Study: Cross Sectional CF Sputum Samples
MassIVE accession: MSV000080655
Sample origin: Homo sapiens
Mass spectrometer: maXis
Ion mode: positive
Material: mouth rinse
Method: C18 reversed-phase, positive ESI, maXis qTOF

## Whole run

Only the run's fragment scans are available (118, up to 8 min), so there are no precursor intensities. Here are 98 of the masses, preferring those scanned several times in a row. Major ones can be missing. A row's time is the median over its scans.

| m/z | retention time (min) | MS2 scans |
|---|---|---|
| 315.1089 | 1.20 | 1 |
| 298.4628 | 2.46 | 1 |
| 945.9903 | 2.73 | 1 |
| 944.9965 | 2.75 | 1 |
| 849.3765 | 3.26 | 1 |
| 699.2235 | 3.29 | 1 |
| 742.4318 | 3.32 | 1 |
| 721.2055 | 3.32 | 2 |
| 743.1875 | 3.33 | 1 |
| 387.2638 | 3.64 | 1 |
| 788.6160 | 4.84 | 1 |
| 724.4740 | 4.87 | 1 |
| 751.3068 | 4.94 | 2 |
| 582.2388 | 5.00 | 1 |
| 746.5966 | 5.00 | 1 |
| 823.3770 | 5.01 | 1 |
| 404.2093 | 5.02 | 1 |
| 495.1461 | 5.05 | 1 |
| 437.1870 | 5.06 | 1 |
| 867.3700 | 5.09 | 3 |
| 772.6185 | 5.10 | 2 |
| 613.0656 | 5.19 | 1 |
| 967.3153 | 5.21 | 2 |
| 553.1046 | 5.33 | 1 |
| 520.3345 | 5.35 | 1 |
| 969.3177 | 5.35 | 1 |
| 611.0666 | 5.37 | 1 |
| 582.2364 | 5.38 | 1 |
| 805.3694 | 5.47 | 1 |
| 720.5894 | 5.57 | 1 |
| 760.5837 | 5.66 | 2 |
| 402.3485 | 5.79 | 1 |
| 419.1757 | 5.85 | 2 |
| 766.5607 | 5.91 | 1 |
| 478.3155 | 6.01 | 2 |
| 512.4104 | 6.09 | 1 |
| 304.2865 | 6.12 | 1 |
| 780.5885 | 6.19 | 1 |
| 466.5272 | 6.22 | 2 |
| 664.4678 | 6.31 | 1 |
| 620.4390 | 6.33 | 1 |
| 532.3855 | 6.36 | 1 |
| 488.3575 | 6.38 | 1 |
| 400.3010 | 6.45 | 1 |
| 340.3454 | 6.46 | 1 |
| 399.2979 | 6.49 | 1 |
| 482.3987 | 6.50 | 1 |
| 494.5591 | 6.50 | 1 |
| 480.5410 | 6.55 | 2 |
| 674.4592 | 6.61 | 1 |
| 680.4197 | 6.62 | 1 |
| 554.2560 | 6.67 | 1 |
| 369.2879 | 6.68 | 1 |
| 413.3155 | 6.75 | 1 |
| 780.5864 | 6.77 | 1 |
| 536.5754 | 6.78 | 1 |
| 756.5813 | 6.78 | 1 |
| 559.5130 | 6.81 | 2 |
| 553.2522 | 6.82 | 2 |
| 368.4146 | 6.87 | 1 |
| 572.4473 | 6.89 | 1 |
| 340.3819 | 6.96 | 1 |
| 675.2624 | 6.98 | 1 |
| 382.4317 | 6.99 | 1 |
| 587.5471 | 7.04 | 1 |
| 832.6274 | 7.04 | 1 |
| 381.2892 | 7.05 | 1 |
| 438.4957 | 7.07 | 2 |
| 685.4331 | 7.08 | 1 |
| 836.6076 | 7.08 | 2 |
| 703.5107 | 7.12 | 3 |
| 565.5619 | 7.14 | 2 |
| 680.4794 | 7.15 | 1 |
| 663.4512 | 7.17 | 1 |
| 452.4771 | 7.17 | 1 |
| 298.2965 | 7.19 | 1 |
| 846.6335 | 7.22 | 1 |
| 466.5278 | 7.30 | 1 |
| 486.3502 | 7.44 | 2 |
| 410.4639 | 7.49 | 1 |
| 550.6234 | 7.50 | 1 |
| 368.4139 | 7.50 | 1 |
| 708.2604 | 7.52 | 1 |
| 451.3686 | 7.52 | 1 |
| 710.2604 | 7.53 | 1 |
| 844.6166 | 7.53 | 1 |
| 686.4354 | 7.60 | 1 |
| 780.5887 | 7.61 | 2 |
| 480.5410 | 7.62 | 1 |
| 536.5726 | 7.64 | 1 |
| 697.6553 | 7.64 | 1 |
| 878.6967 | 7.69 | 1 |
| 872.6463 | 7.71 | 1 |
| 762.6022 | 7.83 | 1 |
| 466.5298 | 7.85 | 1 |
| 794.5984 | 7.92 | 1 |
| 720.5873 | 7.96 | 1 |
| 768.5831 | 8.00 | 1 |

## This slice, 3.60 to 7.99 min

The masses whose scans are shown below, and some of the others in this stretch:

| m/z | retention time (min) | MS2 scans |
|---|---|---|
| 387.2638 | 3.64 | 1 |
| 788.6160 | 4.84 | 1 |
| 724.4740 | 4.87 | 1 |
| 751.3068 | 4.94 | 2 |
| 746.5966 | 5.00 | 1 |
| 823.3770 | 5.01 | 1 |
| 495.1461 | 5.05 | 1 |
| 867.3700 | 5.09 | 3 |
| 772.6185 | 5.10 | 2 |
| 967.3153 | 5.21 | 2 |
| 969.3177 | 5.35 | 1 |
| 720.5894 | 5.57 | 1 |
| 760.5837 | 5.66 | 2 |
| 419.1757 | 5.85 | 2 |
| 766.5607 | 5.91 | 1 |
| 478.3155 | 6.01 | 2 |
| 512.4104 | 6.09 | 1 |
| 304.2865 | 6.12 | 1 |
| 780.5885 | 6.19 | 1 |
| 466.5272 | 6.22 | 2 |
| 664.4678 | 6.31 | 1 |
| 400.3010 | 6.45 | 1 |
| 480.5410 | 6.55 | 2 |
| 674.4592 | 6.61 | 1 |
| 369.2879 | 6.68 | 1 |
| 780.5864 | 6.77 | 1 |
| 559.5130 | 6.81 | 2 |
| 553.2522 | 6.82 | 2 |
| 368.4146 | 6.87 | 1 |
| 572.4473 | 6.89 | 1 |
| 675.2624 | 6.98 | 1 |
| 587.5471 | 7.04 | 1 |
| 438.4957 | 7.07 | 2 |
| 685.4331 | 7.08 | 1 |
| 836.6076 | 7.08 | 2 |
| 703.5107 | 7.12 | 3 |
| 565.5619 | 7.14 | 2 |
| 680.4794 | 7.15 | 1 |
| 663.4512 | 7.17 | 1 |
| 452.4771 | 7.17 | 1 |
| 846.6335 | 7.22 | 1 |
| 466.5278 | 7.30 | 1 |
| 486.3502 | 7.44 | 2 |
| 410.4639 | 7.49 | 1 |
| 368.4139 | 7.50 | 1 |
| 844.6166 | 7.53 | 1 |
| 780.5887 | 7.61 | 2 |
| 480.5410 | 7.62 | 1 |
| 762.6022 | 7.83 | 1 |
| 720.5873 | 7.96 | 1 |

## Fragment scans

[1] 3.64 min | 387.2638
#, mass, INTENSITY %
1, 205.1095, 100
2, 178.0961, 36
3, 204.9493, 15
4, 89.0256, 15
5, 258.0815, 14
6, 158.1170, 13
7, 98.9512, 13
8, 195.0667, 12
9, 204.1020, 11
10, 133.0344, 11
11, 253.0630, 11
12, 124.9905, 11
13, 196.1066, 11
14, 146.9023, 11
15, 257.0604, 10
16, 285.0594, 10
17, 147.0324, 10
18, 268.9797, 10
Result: Likely formula C23H34N2O3 ([M+H]+, ion C23H35N2O3+). Much of the strong signal is not assigned to this ion.

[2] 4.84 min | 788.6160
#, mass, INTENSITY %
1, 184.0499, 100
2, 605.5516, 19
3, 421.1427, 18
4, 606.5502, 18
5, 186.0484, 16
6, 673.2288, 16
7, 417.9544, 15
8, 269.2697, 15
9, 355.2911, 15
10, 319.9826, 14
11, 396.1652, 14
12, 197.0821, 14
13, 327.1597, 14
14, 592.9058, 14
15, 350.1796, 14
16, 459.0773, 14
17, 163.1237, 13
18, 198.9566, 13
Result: Tentatively the lipid PA 41:2 (C44H83O8P, [M+NH4]+).

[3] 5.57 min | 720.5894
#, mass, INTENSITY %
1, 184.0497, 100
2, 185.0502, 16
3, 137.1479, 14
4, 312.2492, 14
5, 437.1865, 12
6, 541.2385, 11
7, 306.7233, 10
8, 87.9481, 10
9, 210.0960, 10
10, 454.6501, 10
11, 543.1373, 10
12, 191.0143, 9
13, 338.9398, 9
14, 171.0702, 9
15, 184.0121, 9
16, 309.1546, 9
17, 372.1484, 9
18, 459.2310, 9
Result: Ion formula probably C40H83NO7P+.

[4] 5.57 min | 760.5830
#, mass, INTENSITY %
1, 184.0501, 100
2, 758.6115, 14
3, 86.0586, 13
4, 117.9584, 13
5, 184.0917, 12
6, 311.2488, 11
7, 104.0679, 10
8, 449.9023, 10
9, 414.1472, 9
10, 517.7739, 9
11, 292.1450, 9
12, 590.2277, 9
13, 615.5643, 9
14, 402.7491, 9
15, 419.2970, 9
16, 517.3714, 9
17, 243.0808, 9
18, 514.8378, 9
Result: Ion formula probably C42H83NO8P+. (p = 0.71)

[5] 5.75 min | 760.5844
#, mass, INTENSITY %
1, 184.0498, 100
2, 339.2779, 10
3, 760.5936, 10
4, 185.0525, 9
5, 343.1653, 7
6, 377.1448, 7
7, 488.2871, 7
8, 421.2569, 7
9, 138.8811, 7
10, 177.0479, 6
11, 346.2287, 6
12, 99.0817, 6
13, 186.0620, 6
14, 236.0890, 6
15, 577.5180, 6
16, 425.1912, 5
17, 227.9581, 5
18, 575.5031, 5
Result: Ion formula probably C42H83NO8P+. (p = 0.84).
Assigned peaks: m/z 760.5936 C42H83NO8P+ (precursor); m/z 577.5180 C37H69O4+; m/z 575.5031 C37H67O4+; m/z 343.1653 C17H28O5P+

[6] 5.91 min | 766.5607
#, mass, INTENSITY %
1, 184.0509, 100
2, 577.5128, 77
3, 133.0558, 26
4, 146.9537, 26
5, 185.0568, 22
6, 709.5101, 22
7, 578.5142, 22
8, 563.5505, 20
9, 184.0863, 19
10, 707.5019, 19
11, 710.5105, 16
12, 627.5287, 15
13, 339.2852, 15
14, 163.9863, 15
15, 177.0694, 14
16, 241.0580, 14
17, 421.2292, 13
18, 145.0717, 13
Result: Ion formula probably C40H81NO10P+. (p = 0.58).
Assigned peaks: m/z 241.0580 C10H11NO6+•; m/z 177.0694 C14H9+

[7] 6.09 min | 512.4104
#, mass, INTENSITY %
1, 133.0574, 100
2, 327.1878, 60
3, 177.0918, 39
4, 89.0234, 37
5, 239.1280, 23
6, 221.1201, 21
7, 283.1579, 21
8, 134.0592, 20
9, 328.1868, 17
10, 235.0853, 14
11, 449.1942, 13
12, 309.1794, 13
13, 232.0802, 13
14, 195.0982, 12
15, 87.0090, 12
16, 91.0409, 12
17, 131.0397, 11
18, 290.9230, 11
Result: By mass alone: 89.0234 C3H5O3+. No confident formula. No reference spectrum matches.

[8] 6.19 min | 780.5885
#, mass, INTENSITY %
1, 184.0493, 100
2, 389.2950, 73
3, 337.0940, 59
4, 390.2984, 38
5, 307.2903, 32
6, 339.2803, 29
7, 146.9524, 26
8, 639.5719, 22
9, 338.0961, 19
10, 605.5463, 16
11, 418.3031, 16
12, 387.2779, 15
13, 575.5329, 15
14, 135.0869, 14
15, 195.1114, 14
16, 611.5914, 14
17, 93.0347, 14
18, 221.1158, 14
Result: Tentatively the lipid PE O-40:5 (C45H82NO7P, [M+H]+). (p = 0.58).
Assigned peaks: m/z 639.5719 C43H75O3+; m/z 605.5463 C39H73O4+; m/z 390.2984 C24H40NO3+; m/z 387.2779 C24H37NO3+•; m/z 221.1158 C13H17O3+

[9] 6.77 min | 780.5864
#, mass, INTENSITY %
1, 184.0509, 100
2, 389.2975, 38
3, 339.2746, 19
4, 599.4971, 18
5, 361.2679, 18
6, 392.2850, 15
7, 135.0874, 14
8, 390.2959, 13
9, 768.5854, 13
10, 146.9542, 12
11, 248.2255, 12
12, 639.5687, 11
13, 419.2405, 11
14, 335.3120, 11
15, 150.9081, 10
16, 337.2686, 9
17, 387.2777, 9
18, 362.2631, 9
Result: Ion formula probably C45H83NO7P+. (p = 0.58).
Assigned peaks: m/z 639.5687 C43H75O3+

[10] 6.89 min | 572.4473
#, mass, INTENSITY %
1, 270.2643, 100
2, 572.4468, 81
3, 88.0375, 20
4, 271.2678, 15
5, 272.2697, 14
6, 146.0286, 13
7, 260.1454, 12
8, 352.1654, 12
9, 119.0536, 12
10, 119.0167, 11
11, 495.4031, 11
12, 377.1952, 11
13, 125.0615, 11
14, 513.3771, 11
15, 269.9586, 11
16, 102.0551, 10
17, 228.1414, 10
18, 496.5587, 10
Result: Mass differences fit C3H9N to 513.3771. By mass alone: 102.0551 C4H8NO2+. No confident formula. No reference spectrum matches.

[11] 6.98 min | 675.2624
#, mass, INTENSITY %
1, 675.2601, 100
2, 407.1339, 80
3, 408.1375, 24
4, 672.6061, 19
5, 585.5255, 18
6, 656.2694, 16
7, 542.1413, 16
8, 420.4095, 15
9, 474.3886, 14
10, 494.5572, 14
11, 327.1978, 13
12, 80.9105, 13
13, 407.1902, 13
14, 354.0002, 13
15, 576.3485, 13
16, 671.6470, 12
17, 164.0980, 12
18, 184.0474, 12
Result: Ion formula probably C32H44NaO14+.

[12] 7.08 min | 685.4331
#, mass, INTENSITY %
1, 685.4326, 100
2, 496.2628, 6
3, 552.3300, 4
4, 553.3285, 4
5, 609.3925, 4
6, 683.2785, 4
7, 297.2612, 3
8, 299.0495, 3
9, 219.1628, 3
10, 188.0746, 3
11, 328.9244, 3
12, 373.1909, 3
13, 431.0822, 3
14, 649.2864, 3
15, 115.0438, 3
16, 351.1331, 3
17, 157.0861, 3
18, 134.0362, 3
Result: Ion formula probably C42H63NaO4P+. Another ion of the same compound would help confirm this.

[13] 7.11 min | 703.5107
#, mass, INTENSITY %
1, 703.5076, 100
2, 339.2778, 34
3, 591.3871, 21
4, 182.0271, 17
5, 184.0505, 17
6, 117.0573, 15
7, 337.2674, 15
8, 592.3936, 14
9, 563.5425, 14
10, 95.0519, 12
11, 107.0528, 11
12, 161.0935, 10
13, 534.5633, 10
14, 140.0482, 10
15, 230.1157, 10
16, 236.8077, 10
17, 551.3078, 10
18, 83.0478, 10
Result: No confident formula. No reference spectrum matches.

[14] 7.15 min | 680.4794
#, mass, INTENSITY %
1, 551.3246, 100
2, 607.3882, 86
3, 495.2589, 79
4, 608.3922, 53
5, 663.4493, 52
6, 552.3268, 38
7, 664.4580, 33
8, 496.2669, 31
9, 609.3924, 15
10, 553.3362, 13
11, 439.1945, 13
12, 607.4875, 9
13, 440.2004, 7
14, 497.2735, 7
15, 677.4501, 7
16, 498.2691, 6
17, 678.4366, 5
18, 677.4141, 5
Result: Ion formula probably C42H67NO4P+. (p = 0.86). Likely class: Organic phosphoric acids and derivatives.
Assigned peaks: m/z 664.4580 C42H65O4P+•; m/z 663.4493 C42H64O4P+; m/z 607.3882 C38H56O4P+; m/z 551.3246 C34H48O4P+; m/z 440.2004 C25H31NO4P+

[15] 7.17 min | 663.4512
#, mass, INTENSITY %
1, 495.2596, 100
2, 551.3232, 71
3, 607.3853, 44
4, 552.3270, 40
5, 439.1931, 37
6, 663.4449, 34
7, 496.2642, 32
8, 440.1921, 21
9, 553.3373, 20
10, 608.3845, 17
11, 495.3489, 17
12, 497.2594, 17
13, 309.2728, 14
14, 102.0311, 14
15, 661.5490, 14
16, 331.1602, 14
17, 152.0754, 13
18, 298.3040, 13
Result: Ion formula C42H64O4P+; adduct and structure open. Much of the strong signal is not assigned to this ion.

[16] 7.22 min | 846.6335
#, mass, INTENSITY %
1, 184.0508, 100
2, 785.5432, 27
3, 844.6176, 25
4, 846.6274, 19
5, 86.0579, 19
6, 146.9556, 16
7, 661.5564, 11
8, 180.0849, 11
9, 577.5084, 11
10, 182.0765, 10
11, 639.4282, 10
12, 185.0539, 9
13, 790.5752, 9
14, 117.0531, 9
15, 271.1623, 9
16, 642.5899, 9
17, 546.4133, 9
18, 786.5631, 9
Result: No confident formula. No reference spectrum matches.

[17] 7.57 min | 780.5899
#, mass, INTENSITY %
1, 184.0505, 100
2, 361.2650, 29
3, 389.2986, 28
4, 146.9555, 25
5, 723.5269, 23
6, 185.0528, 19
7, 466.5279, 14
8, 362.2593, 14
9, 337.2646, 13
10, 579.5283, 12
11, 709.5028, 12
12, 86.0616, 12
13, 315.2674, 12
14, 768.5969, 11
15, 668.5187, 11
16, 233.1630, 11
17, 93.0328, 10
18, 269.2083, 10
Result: Ion formula probably C45H83NO7P+. (p = 0.65).
Assigned peaks: m/z 723.5269 C42H76O7P+; m/z 709.5028 C40H72NO7P+•; m/z 668.5187 C42H71NO3P+; m/z 315.2674 C22H35O+; m/z 93.0328 C6H5O+

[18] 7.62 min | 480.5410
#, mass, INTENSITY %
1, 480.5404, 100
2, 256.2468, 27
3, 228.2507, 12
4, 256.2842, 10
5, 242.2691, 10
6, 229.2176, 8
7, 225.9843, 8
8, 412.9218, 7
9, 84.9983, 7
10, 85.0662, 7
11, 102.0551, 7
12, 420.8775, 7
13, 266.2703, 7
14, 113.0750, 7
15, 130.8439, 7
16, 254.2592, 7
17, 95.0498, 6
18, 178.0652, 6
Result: By mass alone: 102.0551 C4H8NO2+, 95.0498 C6H7O+. No confident formula. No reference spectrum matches.

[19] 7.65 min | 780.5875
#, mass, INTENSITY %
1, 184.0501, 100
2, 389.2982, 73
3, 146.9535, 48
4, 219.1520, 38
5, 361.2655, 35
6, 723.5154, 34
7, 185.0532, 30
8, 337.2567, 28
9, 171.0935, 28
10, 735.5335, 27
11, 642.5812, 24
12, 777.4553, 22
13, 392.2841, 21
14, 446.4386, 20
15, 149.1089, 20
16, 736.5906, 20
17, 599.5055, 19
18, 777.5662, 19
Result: Ion formula probably C45H83NO7P+. (p = 0.58). Likely class: Glycerophospholipids.
Assigned peaks: m/z 735.5335 C43H76O7P+; m/z 723.5154 C41H74NO7P+•; m/z 642.5812 C42H76NO3+; m/z 599.5055 C39H67O4+; m/z 446.4386 C30H56NO+

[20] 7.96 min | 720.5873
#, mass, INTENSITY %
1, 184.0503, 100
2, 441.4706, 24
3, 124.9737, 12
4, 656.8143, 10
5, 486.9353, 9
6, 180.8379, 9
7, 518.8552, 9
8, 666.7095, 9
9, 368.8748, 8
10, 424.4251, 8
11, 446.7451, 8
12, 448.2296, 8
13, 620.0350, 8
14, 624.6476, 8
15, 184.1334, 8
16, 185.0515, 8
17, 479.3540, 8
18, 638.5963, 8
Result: Ion formula probably C40H83NO7P+. (p = 0.67).
Assigned peaks: m/z 184.1334 C10H18NO2+

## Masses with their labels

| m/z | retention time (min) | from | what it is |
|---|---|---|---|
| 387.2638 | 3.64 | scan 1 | probably C23H34N2O3 [M+H]+ (the spectrum may be mixed) |
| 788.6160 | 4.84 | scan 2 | tentatively PA 41:2, C44H83O8P [M+NH4]+ |
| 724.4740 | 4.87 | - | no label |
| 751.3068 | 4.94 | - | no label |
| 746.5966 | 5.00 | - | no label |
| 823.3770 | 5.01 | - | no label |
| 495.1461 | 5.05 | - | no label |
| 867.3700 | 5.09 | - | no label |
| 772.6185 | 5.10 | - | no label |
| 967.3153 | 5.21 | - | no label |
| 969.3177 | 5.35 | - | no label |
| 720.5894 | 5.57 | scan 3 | tentatively C40H83NO7P+ |
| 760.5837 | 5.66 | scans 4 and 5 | tentatively C42H83NO8P+ |
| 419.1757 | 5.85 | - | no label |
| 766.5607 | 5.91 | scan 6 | tentatively C40H81NO10P+ |
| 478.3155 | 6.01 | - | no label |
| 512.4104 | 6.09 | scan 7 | no label |
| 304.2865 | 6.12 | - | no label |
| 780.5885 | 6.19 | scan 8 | tentatively PE O-40:5, C45H82NO7P [M+H]+ |
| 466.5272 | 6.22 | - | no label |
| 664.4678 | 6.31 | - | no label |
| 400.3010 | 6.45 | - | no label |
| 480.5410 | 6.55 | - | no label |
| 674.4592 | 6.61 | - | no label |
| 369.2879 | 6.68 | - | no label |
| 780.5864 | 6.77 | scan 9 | tentatively C45H83NO7P+ |
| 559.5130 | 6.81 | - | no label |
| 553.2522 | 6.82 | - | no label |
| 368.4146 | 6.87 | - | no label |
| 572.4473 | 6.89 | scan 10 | no label |
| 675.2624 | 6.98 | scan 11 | tentatively C32H44NaO14+ |
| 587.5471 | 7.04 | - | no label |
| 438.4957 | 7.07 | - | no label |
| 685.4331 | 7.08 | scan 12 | tentatively C42H63NaO4P+ |
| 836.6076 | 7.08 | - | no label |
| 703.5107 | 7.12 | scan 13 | no label |
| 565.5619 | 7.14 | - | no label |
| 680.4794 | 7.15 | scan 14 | tentatively C42H67NO4P+ |
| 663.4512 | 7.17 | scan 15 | probably C42H64O4P+ (the spectrum may be mixed) |
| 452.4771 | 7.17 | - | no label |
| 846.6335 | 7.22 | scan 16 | no label |
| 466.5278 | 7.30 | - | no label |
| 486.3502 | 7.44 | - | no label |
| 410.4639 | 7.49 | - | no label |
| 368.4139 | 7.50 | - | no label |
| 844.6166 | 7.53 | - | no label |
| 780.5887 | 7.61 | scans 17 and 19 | tentatively C45H83NO7P+ |
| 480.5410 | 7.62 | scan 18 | no label |
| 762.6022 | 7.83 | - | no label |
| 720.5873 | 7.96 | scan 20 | tentatively C40H83NO7P+ |